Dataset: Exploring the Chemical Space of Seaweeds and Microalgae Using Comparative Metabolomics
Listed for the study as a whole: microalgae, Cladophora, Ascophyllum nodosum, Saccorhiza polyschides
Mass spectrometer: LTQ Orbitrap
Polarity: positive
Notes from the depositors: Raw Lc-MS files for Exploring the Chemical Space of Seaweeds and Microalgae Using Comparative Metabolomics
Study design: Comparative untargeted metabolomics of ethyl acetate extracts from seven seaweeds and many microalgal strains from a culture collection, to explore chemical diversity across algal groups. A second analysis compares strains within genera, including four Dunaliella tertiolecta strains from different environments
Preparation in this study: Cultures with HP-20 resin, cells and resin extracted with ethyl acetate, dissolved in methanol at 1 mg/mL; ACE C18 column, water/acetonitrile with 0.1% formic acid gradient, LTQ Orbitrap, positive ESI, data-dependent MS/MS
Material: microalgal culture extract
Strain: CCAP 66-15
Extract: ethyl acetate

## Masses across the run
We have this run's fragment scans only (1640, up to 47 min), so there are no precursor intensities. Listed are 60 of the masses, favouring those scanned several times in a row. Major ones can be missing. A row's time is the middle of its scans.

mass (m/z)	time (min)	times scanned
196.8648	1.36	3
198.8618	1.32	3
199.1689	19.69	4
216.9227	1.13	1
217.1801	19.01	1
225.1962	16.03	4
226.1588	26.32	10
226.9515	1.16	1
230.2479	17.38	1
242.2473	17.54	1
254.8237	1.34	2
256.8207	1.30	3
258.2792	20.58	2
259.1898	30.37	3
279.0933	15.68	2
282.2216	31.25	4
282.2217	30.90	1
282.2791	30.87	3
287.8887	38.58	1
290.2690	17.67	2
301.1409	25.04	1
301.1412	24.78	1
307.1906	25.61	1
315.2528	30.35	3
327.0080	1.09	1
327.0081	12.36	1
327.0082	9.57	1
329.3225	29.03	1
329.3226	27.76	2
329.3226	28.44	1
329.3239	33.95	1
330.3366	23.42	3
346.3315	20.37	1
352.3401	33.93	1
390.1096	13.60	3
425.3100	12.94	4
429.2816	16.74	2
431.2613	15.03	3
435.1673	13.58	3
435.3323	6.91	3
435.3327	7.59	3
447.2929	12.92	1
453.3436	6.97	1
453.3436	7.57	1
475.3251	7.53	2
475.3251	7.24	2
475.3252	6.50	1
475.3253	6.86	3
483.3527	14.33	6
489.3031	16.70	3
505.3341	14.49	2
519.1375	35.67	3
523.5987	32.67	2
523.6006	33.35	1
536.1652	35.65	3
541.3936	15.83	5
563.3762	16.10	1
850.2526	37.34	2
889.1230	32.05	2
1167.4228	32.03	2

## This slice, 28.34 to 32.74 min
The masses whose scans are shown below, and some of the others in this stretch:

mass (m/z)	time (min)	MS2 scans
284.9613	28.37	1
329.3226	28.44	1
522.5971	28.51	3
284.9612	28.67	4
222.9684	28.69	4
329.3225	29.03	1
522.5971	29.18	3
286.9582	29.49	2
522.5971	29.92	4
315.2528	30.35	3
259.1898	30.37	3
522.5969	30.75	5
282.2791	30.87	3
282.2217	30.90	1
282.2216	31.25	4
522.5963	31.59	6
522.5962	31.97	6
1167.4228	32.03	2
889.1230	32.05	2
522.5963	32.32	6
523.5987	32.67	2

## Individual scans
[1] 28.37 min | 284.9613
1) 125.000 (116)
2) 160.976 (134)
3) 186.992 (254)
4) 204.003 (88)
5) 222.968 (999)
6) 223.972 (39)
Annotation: [M+H]+ of C6H12Cl3O4P; a weak lead is Tris(2-chloroethyl) phosphate, O=P(OCCCl)(OCCCl)OCCCl or something close to it.
Candidates for C6H12Cl3O4P [M+H]+, with the chance of each:
Tris(2-chloroethyl) phosphate, O=P(OCCCl)(OCCCl)OCCCl (42%)
something else (58%)

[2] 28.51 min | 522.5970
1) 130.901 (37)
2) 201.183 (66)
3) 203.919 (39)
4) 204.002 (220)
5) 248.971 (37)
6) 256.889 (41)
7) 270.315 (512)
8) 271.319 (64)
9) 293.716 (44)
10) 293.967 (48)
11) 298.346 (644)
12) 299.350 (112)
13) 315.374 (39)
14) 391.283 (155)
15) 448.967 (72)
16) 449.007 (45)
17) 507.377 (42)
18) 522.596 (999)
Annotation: The ion is C36H76N+. A better scan would help confirm this.
Peaks:
270.315 C18H40N+
298.346 C20H44N+
522.596 C36H76N+ precursor

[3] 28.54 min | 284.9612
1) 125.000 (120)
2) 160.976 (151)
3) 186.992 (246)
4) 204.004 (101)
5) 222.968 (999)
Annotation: [M+H]+ of C6H12Cl3O4P; a weak lead is Tris(2-chloroethyl) phosphate, O=P(OCCCl)(OCCCl)OCCCl or something close to it.
Candidates for C6H12Cl3O4P [M+H]+, with the chance of each:
Tris(2-chloroethyl) phosphate, O=P(OCCCl)(OCCCl)OCCCl (43%)
something else (57%)

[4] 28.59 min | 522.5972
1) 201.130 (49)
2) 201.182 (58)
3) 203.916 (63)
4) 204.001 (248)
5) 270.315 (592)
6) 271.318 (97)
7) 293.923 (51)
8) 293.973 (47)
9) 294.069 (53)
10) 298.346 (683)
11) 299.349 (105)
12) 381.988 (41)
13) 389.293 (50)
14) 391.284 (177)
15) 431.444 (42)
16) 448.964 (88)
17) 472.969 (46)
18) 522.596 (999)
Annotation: The ion is C36H76N+. Class: Organonitrogen compounds.
Peaks:
270.315 C18H40N+
298.346 C20H44N+
522.596 C36H76N+ precursor

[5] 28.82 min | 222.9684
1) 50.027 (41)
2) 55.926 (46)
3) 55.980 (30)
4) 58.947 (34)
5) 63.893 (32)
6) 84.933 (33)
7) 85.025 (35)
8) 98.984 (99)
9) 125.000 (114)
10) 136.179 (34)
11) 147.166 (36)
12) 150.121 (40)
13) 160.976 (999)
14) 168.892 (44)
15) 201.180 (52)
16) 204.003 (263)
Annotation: [M+H]+ of C4H9Cl2O4P; a weak lead is Bis(2-chloroethyl) phosphate, O=P(O)(OCCCl)OCCCl or something close to it. A better scan would help confirm this.
Candidates for C4H9Cl2O4P [M+H]+, with the chance of each:
Bis(2-chloroethyl) phosphate, O=P(O)(OCCCl)OCCCl (27%)
something else (73%)

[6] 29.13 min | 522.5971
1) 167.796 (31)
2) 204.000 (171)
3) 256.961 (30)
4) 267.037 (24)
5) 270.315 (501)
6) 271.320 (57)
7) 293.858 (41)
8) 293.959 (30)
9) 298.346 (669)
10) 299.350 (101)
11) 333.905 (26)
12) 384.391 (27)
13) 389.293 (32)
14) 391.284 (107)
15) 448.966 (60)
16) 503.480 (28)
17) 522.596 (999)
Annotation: Best ion formula, uncertain: C36H76N+. The call may need more than this one scan.
Peaks:
270.315 C18H40N+
298.346 C20H44N+
522.596 C36H76N+ precursor

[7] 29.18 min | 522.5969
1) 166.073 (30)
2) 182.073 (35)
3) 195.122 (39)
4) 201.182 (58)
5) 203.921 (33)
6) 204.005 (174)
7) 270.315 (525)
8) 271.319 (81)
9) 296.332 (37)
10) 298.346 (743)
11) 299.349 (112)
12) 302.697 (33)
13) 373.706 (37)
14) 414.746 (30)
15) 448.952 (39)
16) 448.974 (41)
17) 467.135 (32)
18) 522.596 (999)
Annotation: Best ion formula, uncertain: C36H76N+. The call may need more than this one scan.
Peaks:
270.315 C18H40N+
298.346 C20H44N+
522.596 C36H76N+ precursor

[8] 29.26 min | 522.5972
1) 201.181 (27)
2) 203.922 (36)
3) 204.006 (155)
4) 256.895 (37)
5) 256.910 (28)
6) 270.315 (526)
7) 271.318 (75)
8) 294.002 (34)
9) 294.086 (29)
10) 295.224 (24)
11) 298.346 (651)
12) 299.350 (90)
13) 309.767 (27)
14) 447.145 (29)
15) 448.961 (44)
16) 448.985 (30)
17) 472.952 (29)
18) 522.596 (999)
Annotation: Best ion formula, uncertain: C36H76N+. The call may need more than this one scan.
Peaks:
270.315 C18H40N+
298.346 C20H44N+
522.596 C36H76N+ precursor

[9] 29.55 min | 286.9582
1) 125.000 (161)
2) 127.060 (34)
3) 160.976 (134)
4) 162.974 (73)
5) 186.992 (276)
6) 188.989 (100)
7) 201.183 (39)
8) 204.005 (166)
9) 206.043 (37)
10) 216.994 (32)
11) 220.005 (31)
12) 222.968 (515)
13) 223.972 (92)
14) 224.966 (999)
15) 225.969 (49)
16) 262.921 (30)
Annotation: Likely inorganic or metal-containing ion.

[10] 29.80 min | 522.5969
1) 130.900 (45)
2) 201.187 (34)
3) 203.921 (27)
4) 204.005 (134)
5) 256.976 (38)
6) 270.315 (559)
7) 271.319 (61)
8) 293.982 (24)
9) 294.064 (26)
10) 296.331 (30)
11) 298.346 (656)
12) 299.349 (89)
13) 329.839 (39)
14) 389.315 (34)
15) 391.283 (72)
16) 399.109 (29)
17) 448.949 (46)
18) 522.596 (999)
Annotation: Best ion formula, uncertain: C36H76N+. The call may need more than this one scan.
Peaks:
270.315 C18H40N+
296.331 C20H42N+
298.346 C20H44N+
522.596 C36H76N+ precursor

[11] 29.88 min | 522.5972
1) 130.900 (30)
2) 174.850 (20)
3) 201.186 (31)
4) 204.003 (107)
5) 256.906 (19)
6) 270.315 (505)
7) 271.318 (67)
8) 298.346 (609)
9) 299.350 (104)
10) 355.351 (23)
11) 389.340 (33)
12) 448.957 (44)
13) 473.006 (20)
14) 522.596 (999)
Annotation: Best ion formula, uncertain: C36H76N+. The call may need more than this one scan.
Peaks:
270.315 C18H40N+
298.346 C20H44N+
522.596 C36H76N+ precursor

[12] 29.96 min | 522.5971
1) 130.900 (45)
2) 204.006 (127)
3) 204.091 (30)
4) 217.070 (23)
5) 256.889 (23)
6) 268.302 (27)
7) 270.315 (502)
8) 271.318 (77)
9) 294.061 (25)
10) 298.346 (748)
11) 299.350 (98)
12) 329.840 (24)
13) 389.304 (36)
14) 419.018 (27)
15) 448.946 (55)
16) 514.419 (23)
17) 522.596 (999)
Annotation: Best ion formula, uncertain: C36H76N+. The call may need more than this one scan.
Peaks:
270.315 C18H40N+
298.346 C20H44N+
522.596 C36H76N+ precursor

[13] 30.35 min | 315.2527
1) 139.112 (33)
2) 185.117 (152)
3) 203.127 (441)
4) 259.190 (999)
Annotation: [M+H]+ of C18H34O4, probably Dibutyl sebacate, CCCCOC(=O)CCCCCCCCC(=O)OCCCC. Class: Fatty Acyls.
Candidates for C18H34O4 [M+H]+, with the chance of each:
Dibutyl sebacate, CCCCOC(=O)CCCCCCCCC(=O)OCCCC (87%)
something else (13%)
Peaks:
185.117 C10H17O3+
203.127 C10H19O4+
259.190 C14H27O4+ from *OC(=O)CCCCCCCCC(=O)OCCCC

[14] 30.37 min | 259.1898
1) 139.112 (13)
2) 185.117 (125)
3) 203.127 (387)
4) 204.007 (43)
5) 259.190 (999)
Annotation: C14H27O4+; most likely C14H26O4 as [M+H]+. No structure assigned. A better scan would help confirm this.
Candidates for C14H26O4 [M+H]+, with the chance of each:
dibutyladipate, CCCCOC(=O)CCCCC(=O)OCCCC (8%)
Diisobutyl adipate, CC(C)COC(=O)CCCCC(=O)OCC(C)C (4%)
10-butoxy-10-oxodecanoic acid, CCCCOC(=O)CCCCCCCCC(=O)O (in silico) (3%)
something else (85%)
Peaks:
185.117 C10H17O3+ loss of C4H10O
203.127 C10H19O4+ loss of C4H8
259.190 C14H27O4+ precursor

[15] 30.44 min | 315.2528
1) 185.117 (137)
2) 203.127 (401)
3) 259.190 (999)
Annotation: [M+H]+ of C18H34O4, probably Dibutyl sebacate, CCCCOC(=O)CCCCCCCCC(=O)OCCCC. Class: Fatty Acyls.
Candidates for C18H34O4 [M+H]+, with the chance of each:
Dibutyl sebacate, CCCCOC(=O)CCCCCCCCC(=O)OCCCC (87%)
something else (13%)
Peaks:
185.117 C10H17O3+
203.127 C10H19O4+
259.190 C14H27O4+ from *OC(=O)CCCCCCCCC(=O)OCCCC

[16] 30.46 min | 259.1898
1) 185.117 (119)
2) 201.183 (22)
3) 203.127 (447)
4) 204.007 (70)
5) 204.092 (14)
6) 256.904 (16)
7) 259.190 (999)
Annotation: C14H27O4+; most likely C14H26O4 as [M+H]+. No structure assigned. A better scan would help confirm this.
Candidates for C14H26O4 [M+H]+, with the chance of each:
dibutyladipate, CCCCOC(=O)CCCCC(=O)OCCCC (7%)
Diisobutyl adipate, CC(C)COC(=O)CCCCC(=O)OCC(C)C (3%)
10-butoxy-10-oxodecanoic acid, CCCCOC(=O)CCCCCCCCC(=O)O (in silico) (3%)
something else (87%)
Peaks:
185.117 C10H17O3+ loss of C4H10O
203.127 C10H19O4+ loss of C4H8
259.190 C14H27O4+ precursor

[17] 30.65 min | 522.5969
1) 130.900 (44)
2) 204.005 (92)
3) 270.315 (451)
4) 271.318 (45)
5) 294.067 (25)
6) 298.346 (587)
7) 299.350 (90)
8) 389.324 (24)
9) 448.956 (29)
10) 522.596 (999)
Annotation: Formula candidates: C36H76N+ 0.57. Assuming C36H76N+: fragments: 298.346 C20H44N+, 270.315 C18H40N+.

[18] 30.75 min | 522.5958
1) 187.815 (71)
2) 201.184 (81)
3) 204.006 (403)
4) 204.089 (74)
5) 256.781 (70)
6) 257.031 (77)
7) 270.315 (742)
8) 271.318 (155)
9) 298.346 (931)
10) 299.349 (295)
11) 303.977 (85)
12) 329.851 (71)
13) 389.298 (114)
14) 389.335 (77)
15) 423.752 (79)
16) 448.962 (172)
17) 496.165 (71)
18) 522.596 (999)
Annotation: The ion is C36H76N+. Class: Organonitrogen compounds. A better scan would help confirm this.
Peaks:
270.315 C18H40N+
298.346 C20H44N+
522.596 C36H76N+ precursor

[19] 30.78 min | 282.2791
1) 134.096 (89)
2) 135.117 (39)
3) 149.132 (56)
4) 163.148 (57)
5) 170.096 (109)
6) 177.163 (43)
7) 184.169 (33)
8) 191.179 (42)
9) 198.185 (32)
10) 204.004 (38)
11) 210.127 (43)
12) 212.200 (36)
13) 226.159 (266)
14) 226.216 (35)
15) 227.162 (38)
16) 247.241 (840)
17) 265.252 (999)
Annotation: The ion is C18H36NO+.
Peaks:
149.132 C11H17+
247.241 C18H31+ loss of H2O + NH3
265.252 C18H33O+ loss of NH3

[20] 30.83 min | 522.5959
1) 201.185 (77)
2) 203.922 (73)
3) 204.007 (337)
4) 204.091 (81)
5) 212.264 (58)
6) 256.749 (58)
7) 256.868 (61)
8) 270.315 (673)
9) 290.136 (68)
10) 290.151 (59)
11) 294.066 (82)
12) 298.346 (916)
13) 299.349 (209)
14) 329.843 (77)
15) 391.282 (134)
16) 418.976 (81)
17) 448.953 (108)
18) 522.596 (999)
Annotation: The ion is C36H76N+. Class: Organonitrogen compounds. A better scan would help confirm this.
Peaks:
270.315 C18H40N+
298.346 C20H44N+
522.596 C36H76N+ precursor

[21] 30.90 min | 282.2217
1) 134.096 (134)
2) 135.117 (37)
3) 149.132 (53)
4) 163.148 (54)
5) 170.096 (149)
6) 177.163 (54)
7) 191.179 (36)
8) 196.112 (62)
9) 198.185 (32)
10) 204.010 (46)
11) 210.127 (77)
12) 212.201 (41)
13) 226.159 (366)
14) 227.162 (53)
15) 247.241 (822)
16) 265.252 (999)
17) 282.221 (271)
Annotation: C20H28N+; most likely C20H27N as [M+H]+. No structure assigned. Much of the strong signal is not assigned to this ion.

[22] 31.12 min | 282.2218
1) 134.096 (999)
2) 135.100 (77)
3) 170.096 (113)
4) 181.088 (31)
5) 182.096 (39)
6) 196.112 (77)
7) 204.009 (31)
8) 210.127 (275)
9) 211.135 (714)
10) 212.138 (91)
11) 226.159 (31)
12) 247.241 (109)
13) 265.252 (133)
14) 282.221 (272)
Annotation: C20H28N+; most likely C20H27N as [M+H]+. No structure assigned. Class: Benzene and substituted derivatives.
Candidates for C20H27N [M+H]+, with the chance of each:
N-phenyl-4-(2,4,4-trimethylpentan-2-yl)aniline, CC(C)(C)CC(C)(C)c1ccc(Nc2ccccc2)cc1 (32%)
DBDPA, CC(C)(C)c1ccc(Nc2ccc(C(C)(C)C)cc2)cc1 (4%)
something else (64%)
Peaks:
134.096 C9H12N+
170.096 C12H12N+
196.112 C14H14N+ loss of C6H14
210.127 C15H16N+ loss of C5H12
211.135 C15H17N+•
282.221 C20H28N+ precursor

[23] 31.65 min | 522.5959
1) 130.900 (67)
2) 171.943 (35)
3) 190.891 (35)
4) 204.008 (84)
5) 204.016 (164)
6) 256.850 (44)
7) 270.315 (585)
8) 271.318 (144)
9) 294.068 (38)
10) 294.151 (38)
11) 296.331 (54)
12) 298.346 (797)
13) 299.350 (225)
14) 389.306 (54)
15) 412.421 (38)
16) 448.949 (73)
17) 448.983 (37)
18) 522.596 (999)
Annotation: Formula candidates: C36H76N+ 0.13.

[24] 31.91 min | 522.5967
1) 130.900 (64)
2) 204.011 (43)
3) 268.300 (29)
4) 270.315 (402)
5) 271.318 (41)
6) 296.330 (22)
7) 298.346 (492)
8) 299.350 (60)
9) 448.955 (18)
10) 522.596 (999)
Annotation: Formula candidates: C36H76N+ 0.61. Assuming C36H76N+: fragment formulas: 298.346 C20H44N+, 270.315 C18H40N+, 268.300 C18H38N+.

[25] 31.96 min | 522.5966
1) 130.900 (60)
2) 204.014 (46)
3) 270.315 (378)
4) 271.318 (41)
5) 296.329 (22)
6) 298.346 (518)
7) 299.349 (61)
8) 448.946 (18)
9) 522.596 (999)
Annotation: Formula candidates: C36H76N+ 0.51. Assuming C36H76N+: assigned ions: 298.346 C20H44N+, 270.315 C18H40N+.

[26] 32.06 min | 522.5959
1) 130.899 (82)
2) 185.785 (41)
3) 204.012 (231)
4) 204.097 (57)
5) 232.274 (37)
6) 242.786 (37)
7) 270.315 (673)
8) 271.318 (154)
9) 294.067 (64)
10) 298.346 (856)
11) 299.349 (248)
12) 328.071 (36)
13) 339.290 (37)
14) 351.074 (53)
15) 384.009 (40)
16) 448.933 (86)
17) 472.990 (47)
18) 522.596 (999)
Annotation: Formula candidates: C36H76N+ 0.12.

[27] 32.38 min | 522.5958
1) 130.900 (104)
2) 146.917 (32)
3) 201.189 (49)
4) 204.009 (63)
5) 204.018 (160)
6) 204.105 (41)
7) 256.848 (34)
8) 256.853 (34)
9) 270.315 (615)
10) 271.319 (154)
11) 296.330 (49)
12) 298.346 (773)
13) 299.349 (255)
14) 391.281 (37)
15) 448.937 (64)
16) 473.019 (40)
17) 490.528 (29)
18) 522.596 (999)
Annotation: Best ion formula, uncertain: C36H76N+. The call may need more than this one scan.
Peaks:
270.315 C18H40N+
298.346 C20H44N+
522.596 C36H76N+ precursor

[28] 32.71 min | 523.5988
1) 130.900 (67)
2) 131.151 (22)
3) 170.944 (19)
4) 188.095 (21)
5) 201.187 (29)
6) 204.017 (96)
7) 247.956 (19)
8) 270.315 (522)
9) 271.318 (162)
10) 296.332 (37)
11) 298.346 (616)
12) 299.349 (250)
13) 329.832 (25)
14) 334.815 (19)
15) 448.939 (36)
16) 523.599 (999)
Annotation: [M]+ of C36H76N; a weak lead is hexadecyl-dimethyl-octadecylazanium, CCCCCCCCCCCCCCCCCC[N+](C)(C)CCCCCCCCCCCCCCCC or something close to it. Class: Organonitrogen compounds. The selected precursor is its M+1 isotope peak.

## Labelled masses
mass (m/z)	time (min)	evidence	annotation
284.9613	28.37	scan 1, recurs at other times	tentatively Tris(2-chloroethyl) phosphate or an isomer, C6H12Cl3O4P [M+H]+, usually a lab contaminant (perhaps background, or a peak's tail)
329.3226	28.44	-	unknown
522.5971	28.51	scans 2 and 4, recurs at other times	probably C36H76N+ (perhaps background, or a peak's tail)
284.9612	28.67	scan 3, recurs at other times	tentatively Tris(2-chloroethyl) phosphate or an isomer, C6H12Cl3O4P [M+H]+, usually a lab contaminant (perhaps background, or a peak's tail)
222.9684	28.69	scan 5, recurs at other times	tentatively Bis(2-chloroethyl) phosphate or an isomer, C4H9Cl2O4P [M+H]+, usually a lab contaminant (perhaps background, or a peak's tail)
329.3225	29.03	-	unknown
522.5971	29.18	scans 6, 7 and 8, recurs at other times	tentatively C36H76N+ (perhaps background, or a peak's tail)
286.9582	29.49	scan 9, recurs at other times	probably an inorganic or metal-containing ion (perhaps background, or a peak's tail)
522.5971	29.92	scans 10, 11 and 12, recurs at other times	tentatively C36H76N+ (perhaps background, or a peak's tail)
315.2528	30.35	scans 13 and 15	likely Dibutyl sebacate, C18H34O4 [M+H]+, usually a lab contaminant
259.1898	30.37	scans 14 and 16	probably C14H26O4 [M+H]+
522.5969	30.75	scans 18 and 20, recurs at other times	probably C36H76N+ (perhaps background, or a peak's tail)
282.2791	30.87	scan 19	C18H36NO+
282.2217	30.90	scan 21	probably C20H27N [M+H]+ (the spectrum may be mixed)
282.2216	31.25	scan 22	probably C20H27N [M+H]+
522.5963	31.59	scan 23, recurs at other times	unknown (perhaps background, or a peak's tail)
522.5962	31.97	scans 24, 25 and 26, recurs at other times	unknown (perhaps background, or a peak's tail)
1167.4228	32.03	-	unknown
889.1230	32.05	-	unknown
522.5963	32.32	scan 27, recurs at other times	tentatively C36H76N+ (perhaps background, or a peak's tail)
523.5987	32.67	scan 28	perhaps an isotope peak of C36H76N+